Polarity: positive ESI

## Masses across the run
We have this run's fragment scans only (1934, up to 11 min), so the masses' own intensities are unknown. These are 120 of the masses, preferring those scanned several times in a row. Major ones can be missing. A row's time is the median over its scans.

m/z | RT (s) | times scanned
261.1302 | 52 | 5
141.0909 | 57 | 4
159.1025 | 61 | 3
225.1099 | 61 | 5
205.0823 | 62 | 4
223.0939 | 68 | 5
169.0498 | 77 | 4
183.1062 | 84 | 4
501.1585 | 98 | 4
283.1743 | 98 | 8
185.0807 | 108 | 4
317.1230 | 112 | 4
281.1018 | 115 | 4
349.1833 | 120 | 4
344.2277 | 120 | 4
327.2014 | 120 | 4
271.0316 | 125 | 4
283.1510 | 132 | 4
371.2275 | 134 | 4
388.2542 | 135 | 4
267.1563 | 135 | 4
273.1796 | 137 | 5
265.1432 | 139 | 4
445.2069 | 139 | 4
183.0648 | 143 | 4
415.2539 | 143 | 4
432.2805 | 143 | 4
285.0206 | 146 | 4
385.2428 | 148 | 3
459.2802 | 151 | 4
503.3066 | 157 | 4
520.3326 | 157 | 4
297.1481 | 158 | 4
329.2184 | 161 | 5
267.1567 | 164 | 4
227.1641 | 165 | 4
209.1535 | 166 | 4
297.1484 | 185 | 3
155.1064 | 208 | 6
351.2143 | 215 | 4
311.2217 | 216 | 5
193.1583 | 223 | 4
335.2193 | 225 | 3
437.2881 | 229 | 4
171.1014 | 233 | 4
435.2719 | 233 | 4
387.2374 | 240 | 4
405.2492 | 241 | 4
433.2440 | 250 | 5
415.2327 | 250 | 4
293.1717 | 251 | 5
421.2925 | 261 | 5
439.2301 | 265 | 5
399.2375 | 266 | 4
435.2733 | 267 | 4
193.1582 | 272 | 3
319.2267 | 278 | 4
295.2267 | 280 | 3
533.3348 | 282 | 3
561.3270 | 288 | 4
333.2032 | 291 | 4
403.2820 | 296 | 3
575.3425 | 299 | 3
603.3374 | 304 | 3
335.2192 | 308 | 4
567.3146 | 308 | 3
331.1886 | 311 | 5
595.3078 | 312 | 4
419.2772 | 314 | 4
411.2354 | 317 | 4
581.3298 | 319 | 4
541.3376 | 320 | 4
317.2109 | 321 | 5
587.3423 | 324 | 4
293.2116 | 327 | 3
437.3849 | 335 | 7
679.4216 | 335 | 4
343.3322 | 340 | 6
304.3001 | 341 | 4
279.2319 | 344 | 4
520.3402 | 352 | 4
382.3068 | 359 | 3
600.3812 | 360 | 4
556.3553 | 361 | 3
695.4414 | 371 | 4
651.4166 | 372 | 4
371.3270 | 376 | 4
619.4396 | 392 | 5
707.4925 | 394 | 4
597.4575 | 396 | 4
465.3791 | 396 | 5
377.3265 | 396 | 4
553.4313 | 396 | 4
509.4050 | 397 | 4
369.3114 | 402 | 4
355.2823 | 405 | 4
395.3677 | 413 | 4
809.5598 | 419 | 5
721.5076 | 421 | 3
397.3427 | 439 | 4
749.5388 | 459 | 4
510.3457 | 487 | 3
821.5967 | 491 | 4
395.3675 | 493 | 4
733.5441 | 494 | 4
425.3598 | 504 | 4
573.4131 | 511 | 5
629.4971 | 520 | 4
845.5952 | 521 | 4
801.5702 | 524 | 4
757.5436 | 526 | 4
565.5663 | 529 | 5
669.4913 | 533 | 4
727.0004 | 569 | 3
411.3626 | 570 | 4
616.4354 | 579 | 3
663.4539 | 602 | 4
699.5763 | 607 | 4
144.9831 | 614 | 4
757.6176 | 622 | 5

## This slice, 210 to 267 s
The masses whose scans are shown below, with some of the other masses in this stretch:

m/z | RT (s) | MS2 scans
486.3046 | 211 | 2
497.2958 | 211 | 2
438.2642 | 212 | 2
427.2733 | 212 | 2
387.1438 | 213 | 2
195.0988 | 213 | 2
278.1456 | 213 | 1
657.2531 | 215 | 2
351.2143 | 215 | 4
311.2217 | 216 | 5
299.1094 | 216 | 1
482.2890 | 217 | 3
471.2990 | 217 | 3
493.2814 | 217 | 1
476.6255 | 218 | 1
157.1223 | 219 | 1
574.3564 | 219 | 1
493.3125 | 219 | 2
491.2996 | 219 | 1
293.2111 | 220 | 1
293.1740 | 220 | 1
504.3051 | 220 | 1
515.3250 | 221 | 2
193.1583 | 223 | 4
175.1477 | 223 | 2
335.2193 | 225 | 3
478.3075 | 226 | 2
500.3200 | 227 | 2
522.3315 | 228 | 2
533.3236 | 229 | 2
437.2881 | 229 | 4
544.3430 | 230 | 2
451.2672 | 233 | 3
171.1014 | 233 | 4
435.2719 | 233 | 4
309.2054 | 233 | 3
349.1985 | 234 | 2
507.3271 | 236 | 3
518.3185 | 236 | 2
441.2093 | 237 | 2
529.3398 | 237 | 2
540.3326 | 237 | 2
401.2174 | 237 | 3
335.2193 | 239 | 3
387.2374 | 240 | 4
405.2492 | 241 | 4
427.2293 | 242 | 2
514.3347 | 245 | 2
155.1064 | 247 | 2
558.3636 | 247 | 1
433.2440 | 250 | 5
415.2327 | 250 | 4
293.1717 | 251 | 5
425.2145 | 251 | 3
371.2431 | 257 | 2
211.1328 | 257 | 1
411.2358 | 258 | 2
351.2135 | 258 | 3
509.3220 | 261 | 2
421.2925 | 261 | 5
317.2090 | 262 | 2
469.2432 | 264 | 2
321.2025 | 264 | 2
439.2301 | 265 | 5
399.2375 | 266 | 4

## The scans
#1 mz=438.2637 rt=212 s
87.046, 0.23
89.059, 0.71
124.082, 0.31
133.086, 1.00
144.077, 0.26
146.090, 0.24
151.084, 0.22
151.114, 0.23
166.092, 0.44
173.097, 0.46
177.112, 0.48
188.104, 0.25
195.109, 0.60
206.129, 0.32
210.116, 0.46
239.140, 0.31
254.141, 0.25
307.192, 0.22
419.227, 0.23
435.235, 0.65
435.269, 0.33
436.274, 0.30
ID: Tentative composition C27H36NO4+.

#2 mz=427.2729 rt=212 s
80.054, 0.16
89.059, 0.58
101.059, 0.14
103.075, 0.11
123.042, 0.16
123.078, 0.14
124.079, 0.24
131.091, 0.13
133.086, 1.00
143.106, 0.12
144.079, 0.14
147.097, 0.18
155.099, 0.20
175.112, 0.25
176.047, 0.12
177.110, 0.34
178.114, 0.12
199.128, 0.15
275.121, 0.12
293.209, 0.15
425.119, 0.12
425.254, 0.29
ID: Tentative composition C20H43O7S+. A better scan would help confirm this.

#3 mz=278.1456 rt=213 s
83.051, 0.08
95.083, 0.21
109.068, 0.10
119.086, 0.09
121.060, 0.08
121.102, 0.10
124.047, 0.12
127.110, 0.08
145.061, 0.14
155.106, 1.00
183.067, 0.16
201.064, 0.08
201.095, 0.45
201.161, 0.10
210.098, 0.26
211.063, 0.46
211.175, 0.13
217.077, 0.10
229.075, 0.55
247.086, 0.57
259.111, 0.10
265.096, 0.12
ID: By mass alone: 155.106 C9H15O2+.

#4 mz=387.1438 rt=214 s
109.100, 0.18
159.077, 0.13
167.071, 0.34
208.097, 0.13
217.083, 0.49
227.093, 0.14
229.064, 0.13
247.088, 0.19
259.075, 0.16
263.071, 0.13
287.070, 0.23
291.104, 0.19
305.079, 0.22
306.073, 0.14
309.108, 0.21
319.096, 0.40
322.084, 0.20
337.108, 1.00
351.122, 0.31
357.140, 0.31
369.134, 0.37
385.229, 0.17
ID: Ion C21H23O7+, likely [M+H]+ of C21H22O7; structure open.

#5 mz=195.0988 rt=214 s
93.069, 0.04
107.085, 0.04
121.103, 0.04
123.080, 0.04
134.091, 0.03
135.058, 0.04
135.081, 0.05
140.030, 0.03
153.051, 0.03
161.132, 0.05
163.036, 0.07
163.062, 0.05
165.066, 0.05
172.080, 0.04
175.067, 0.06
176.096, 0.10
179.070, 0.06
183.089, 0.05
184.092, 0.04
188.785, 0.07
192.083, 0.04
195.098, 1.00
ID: Tentative composition C9H16NaO3+. A better scan would help confirm this.

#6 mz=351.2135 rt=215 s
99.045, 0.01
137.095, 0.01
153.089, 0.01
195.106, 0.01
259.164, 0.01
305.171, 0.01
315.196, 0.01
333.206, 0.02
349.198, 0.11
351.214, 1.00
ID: Tentative composition C18H32NaO5+. A better scan would help confirm this.

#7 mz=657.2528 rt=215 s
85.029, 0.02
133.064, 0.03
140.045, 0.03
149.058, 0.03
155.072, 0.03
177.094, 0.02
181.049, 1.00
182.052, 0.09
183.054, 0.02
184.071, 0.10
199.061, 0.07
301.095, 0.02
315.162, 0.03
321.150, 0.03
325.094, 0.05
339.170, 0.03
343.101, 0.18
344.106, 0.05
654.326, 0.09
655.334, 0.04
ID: Tentative composition C34H41O13+. A better scan would help confirm this.
Peak assignments:
181.049 C9H9O4+
343.101 C15H19O9+

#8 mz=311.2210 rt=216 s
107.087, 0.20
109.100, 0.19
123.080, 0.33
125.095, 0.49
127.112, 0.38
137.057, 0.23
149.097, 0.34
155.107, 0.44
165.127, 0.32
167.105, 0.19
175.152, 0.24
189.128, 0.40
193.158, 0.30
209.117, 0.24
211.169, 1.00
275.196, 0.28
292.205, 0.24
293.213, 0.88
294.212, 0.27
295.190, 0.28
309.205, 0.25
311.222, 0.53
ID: Ion formula C18H31O4+; adduct and structure open. A better scan would help confirm this.

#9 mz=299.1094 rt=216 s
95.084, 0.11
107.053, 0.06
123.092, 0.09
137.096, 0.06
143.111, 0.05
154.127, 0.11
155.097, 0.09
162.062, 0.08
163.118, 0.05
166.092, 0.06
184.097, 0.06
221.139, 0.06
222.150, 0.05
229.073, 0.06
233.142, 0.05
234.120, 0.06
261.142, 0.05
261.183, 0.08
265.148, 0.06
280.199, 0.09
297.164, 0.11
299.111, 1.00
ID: Tentative composition C12H20NaO7+. A better scan would help confirm this.

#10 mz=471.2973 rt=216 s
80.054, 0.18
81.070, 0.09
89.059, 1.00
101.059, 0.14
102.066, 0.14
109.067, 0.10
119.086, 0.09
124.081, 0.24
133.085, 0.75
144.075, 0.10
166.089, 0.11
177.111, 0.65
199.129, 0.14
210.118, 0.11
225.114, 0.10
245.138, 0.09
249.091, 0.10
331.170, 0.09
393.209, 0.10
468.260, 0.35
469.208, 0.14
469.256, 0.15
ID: By mass alone: 102.066 C3H8N3O+, 101.059 C5H9O2+, 89.059 C4H9O2+, 81.070 C6H9+. Possible markers: 89.059 (polyethylene glycol unit).

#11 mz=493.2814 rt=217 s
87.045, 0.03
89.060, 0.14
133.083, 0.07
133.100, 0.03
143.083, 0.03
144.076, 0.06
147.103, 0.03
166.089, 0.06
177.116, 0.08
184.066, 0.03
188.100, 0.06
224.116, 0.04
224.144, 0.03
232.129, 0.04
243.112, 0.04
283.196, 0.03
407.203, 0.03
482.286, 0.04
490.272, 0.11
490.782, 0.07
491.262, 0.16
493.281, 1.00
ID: By mass alone: 144.076 C5H10N3O2+, 89.060 C4H9O2+. Possible markers: 89.060 (polyethylene glycol unit).

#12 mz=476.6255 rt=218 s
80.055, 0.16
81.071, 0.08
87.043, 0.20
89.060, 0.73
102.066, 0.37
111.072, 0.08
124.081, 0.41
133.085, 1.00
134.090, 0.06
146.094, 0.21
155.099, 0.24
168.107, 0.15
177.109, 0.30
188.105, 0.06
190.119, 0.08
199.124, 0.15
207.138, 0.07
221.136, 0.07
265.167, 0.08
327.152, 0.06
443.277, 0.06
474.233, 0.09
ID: By mass alone: 133.085 C6H13O3+, 102.066 C3H8N3O+, 89.060 C4H9O2+. Possible markers: 133.085 (polyethylene glycol unit), 89.060 (polyethylene glycol unit).

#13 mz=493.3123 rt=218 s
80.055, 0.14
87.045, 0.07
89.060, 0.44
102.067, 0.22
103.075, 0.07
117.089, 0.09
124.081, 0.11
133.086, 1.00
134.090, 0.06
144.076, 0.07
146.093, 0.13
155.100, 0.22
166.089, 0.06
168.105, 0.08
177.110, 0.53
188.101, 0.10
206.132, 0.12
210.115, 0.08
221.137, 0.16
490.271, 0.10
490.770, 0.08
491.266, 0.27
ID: By mass alone: 133.086 C6H13O3+, 103.075 C5H11O2+. Possible markers: 133.086 (polyethylene glycol unit).

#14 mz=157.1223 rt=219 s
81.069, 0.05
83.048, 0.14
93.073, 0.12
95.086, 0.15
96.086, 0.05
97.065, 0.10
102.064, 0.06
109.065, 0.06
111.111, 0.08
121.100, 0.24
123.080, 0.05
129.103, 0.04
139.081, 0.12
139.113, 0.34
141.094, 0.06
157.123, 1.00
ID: By mass alone: 97.065 C6H9O+, 95.086 C7H11+.

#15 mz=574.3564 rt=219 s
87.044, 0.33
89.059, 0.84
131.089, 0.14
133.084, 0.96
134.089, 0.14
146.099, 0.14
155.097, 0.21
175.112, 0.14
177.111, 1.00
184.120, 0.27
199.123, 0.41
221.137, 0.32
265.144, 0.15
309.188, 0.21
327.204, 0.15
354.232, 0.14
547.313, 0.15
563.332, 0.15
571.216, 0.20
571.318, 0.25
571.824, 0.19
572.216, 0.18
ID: Tentative composition C29H52NO10+. A better scan would help confirm this.

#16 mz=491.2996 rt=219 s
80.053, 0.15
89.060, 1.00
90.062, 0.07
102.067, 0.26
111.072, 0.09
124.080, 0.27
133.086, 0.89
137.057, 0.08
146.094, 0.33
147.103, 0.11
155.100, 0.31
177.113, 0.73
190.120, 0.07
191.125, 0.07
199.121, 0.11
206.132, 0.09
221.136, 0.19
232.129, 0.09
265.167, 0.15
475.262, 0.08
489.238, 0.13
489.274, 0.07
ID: Tentative composition C28H43O7+. A better scan would help confirm this.

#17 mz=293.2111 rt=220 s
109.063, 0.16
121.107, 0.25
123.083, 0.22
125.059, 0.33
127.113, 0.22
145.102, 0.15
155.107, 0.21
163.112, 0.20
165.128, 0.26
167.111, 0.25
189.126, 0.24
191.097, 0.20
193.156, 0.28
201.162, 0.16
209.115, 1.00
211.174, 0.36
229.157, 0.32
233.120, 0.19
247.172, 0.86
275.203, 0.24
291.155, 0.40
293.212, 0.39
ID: Ion C18H29O3+, likely [M+H]+ of C18H28O3; structure open.

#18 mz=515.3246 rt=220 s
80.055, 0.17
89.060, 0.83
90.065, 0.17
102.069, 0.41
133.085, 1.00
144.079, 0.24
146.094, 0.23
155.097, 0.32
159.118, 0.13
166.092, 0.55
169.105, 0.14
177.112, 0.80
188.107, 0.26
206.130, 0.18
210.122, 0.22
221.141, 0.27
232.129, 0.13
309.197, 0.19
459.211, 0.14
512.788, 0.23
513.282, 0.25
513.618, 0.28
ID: Tentative composition C23H48NO11+. The selected precursor is its M+1 isotope peak.

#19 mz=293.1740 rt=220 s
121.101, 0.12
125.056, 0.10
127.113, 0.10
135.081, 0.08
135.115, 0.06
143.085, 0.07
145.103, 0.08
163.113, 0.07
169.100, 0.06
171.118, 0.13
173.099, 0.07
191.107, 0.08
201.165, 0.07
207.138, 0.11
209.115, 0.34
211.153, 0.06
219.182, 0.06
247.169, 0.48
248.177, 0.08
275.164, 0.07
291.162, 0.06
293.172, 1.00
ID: By mass alone: 143.085 C11H11+, 121.101 C9H13+.

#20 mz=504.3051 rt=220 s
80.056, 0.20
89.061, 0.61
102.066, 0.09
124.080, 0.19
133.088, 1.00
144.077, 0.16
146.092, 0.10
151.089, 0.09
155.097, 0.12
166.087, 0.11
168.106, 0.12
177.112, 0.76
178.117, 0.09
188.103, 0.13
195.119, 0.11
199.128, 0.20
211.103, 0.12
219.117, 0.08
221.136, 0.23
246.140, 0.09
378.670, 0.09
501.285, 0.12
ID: By mass alone: 146.092 C5H12N3O2+, 102.066 C3H8N3O+.

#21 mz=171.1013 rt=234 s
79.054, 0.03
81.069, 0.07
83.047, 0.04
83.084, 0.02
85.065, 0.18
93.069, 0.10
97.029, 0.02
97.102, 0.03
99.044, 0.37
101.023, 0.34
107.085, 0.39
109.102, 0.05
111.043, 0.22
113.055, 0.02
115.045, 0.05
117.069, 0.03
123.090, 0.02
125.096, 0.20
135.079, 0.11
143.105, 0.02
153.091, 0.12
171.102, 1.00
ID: Ion formula C9H15O3+; adduct and structure open.
Peak assignments:
79.054 C6H7+ (C3H8O3 lost)
81.069 C6H9+ (C3H6O3 lost)
83.084 C6H11+ (C3H4O3 lost)
85.065 C5H9O+ (C4H6O2 lost)
93.069 C7H9+ (C2H6O3 lost)
97.029 C5H5O2+ (C4H10O lost)
97.102 C7H13+ (C2H2O3 lost)
99.044 C5H7O2+ (C4H8O lost)
101.023 C4H5O3+ (C5H10 lost)
107.085 C8H11+ (CH2O2 + H2O lost)
109.102 C8H13+ (CH2O3 lost)
111.043 C6H7O2+ (C3H8O lost)
125.096 C8H13O+ (CH2O2 lost)
135.079 C9H11O+ (2 H2O lost)
143.105 C8H15O2+ (CO lost)
153.091 C9H13O2+ (H2O lost)
171.102 C9H15O3+ precursor

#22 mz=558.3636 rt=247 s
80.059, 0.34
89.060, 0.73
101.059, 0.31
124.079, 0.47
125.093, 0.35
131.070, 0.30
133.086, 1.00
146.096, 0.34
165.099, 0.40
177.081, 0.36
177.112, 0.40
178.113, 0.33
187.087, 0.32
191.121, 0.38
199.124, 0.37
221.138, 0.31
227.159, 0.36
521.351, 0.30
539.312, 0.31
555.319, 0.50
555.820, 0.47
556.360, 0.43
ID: Tentative composition C29H52NO9+.

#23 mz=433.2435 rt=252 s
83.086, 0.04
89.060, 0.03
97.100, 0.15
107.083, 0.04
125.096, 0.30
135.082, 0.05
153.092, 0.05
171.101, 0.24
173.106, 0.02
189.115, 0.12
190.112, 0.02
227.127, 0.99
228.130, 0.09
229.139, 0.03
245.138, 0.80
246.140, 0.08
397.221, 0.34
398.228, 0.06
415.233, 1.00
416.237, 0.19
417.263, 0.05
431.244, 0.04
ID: Tentative composition C21H37O9+.
Peak assignments:
97.100 C7H13+
125.096 C8H13O+
153.092 C9H13O2+
171.101 C9H15O3+
227.127 C12H19O4+
245.138 C12H21O5+ (C9H16O4 lost)
397.221 C21H33O7+ (2 H2O lost)
415.233 C21H35O8+ (H2O lost)

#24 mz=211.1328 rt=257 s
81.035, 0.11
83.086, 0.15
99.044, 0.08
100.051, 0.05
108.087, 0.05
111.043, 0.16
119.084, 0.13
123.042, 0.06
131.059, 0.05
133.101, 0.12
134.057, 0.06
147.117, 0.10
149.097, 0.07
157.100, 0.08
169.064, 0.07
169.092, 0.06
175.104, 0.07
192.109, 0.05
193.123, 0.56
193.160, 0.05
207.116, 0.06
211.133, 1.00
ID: Ion formula C12H19O3+; adduct and structure open.
Peak assignments:
83.086 C6H11+ (C6H8O3 lost)
99.044 C5H7O2+ (C7H12O lost)
111.043 C6H7O2+ (C6H12O lost)
133.101 C10H13+ (C2H6O3 lost)
147.117 C11H15+ (CH2O2 + H2O lost)
157.100 C12H13+ (3 H2O lost)
193.123 C12H17O2+ (H2O lost)
211.133 C12H19O3+ precursor

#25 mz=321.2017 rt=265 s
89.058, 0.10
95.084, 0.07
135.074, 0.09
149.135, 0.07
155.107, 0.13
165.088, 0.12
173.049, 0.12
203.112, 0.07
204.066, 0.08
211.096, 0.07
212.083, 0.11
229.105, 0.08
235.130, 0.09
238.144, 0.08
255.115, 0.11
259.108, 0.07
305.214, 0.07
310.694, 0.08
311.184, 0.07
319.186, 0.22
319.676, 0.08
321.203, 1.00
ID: By mass alone: 155.107 C9H15O2+.

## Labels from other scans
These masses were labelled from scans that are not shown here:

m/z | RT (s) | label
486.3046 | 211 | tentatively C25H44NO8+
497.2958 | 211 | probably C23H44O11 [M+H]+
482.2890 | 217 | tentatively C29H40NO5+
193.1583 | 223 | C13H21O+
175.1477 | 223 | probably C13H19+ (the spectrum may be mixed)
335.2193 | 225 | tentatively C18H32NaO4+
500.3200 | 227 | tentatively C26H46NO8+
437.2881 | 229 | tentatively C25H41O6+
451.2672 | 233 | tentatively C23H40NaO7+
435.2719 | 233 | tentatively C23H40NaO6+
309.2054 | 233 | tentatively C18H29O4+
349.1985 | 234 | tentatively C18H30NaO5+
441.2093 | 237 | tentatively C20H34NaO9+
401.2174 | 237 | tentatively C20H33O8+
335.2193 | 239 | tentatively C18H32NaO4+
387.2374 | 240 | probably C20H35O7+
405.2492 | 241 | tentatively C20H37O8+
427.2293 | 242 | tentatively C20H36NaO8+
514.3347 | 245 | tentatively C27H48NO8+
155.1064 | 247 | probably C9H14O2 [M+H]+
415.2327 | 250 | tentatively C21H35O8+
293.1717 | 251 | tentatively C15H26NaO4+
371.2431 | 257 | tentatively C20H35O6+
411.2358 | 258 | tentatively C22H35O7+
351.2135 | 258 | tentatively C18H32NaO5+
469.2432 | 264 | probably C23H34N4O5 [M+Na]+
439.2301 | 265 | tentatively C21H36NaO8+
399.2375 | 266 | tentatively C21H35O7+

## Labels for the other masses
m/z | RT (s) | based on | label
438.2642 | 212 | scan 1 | tentatively C27H36NO4+
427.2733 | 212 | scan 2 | tentatively C20H43O7S+, in a PEG-type series, so probably a contaminant
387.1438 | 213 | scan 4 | probably C21H22O7 [M+H]+
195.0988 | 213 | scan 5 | tentatively C9H16NaO3+
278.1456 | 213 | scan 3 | unassigned
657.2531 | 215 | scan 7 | tentatively C34H41O13+
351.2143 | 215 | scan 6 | tentatively C18H32NaO5+
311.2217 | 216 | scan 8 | probably C18H31O4+
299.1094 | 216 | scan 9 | tentatively C12H20NaO7+
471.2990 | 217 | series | likely an ethoxylated polymer, in a series with steps of C2H4O
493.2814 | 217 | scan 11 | unassigned
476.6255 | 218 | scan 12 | unassigned
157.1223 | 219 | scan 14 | unassigned
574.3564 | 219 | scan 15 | tentatively C29H52NO10+
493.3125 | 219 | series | likely an ethoxylated polymer, in a series with steps of C2H4O
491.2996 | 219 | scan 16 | tentatively C28H43O7+
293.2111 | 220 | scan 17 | probably C18H28O3 [M+H]+
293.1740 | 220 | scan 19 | unassigned
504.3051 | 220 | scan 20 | unassigned
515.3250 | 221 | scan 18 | perhaps an isotope peak of C23H48NO11+, in a PEG-type series, so probably a contaminant
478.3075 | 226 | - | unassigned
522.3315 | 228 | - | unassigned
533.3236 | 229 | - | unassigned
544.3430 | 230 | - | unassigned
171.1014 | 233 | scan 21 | C9H15O3+
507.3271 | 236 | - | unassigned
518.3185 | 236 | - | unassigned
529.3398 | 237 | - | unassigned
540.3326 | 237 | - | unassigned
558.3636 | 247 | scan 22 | tentatively C29H52NO9+
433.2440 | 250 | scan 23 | tentatively C21H37O9+
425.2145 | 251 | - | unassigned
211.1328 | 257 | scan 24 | C12H19O3+
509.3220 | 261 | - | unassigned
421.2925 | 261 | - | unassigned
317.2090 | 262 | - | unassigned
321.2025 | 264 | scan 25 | unassigned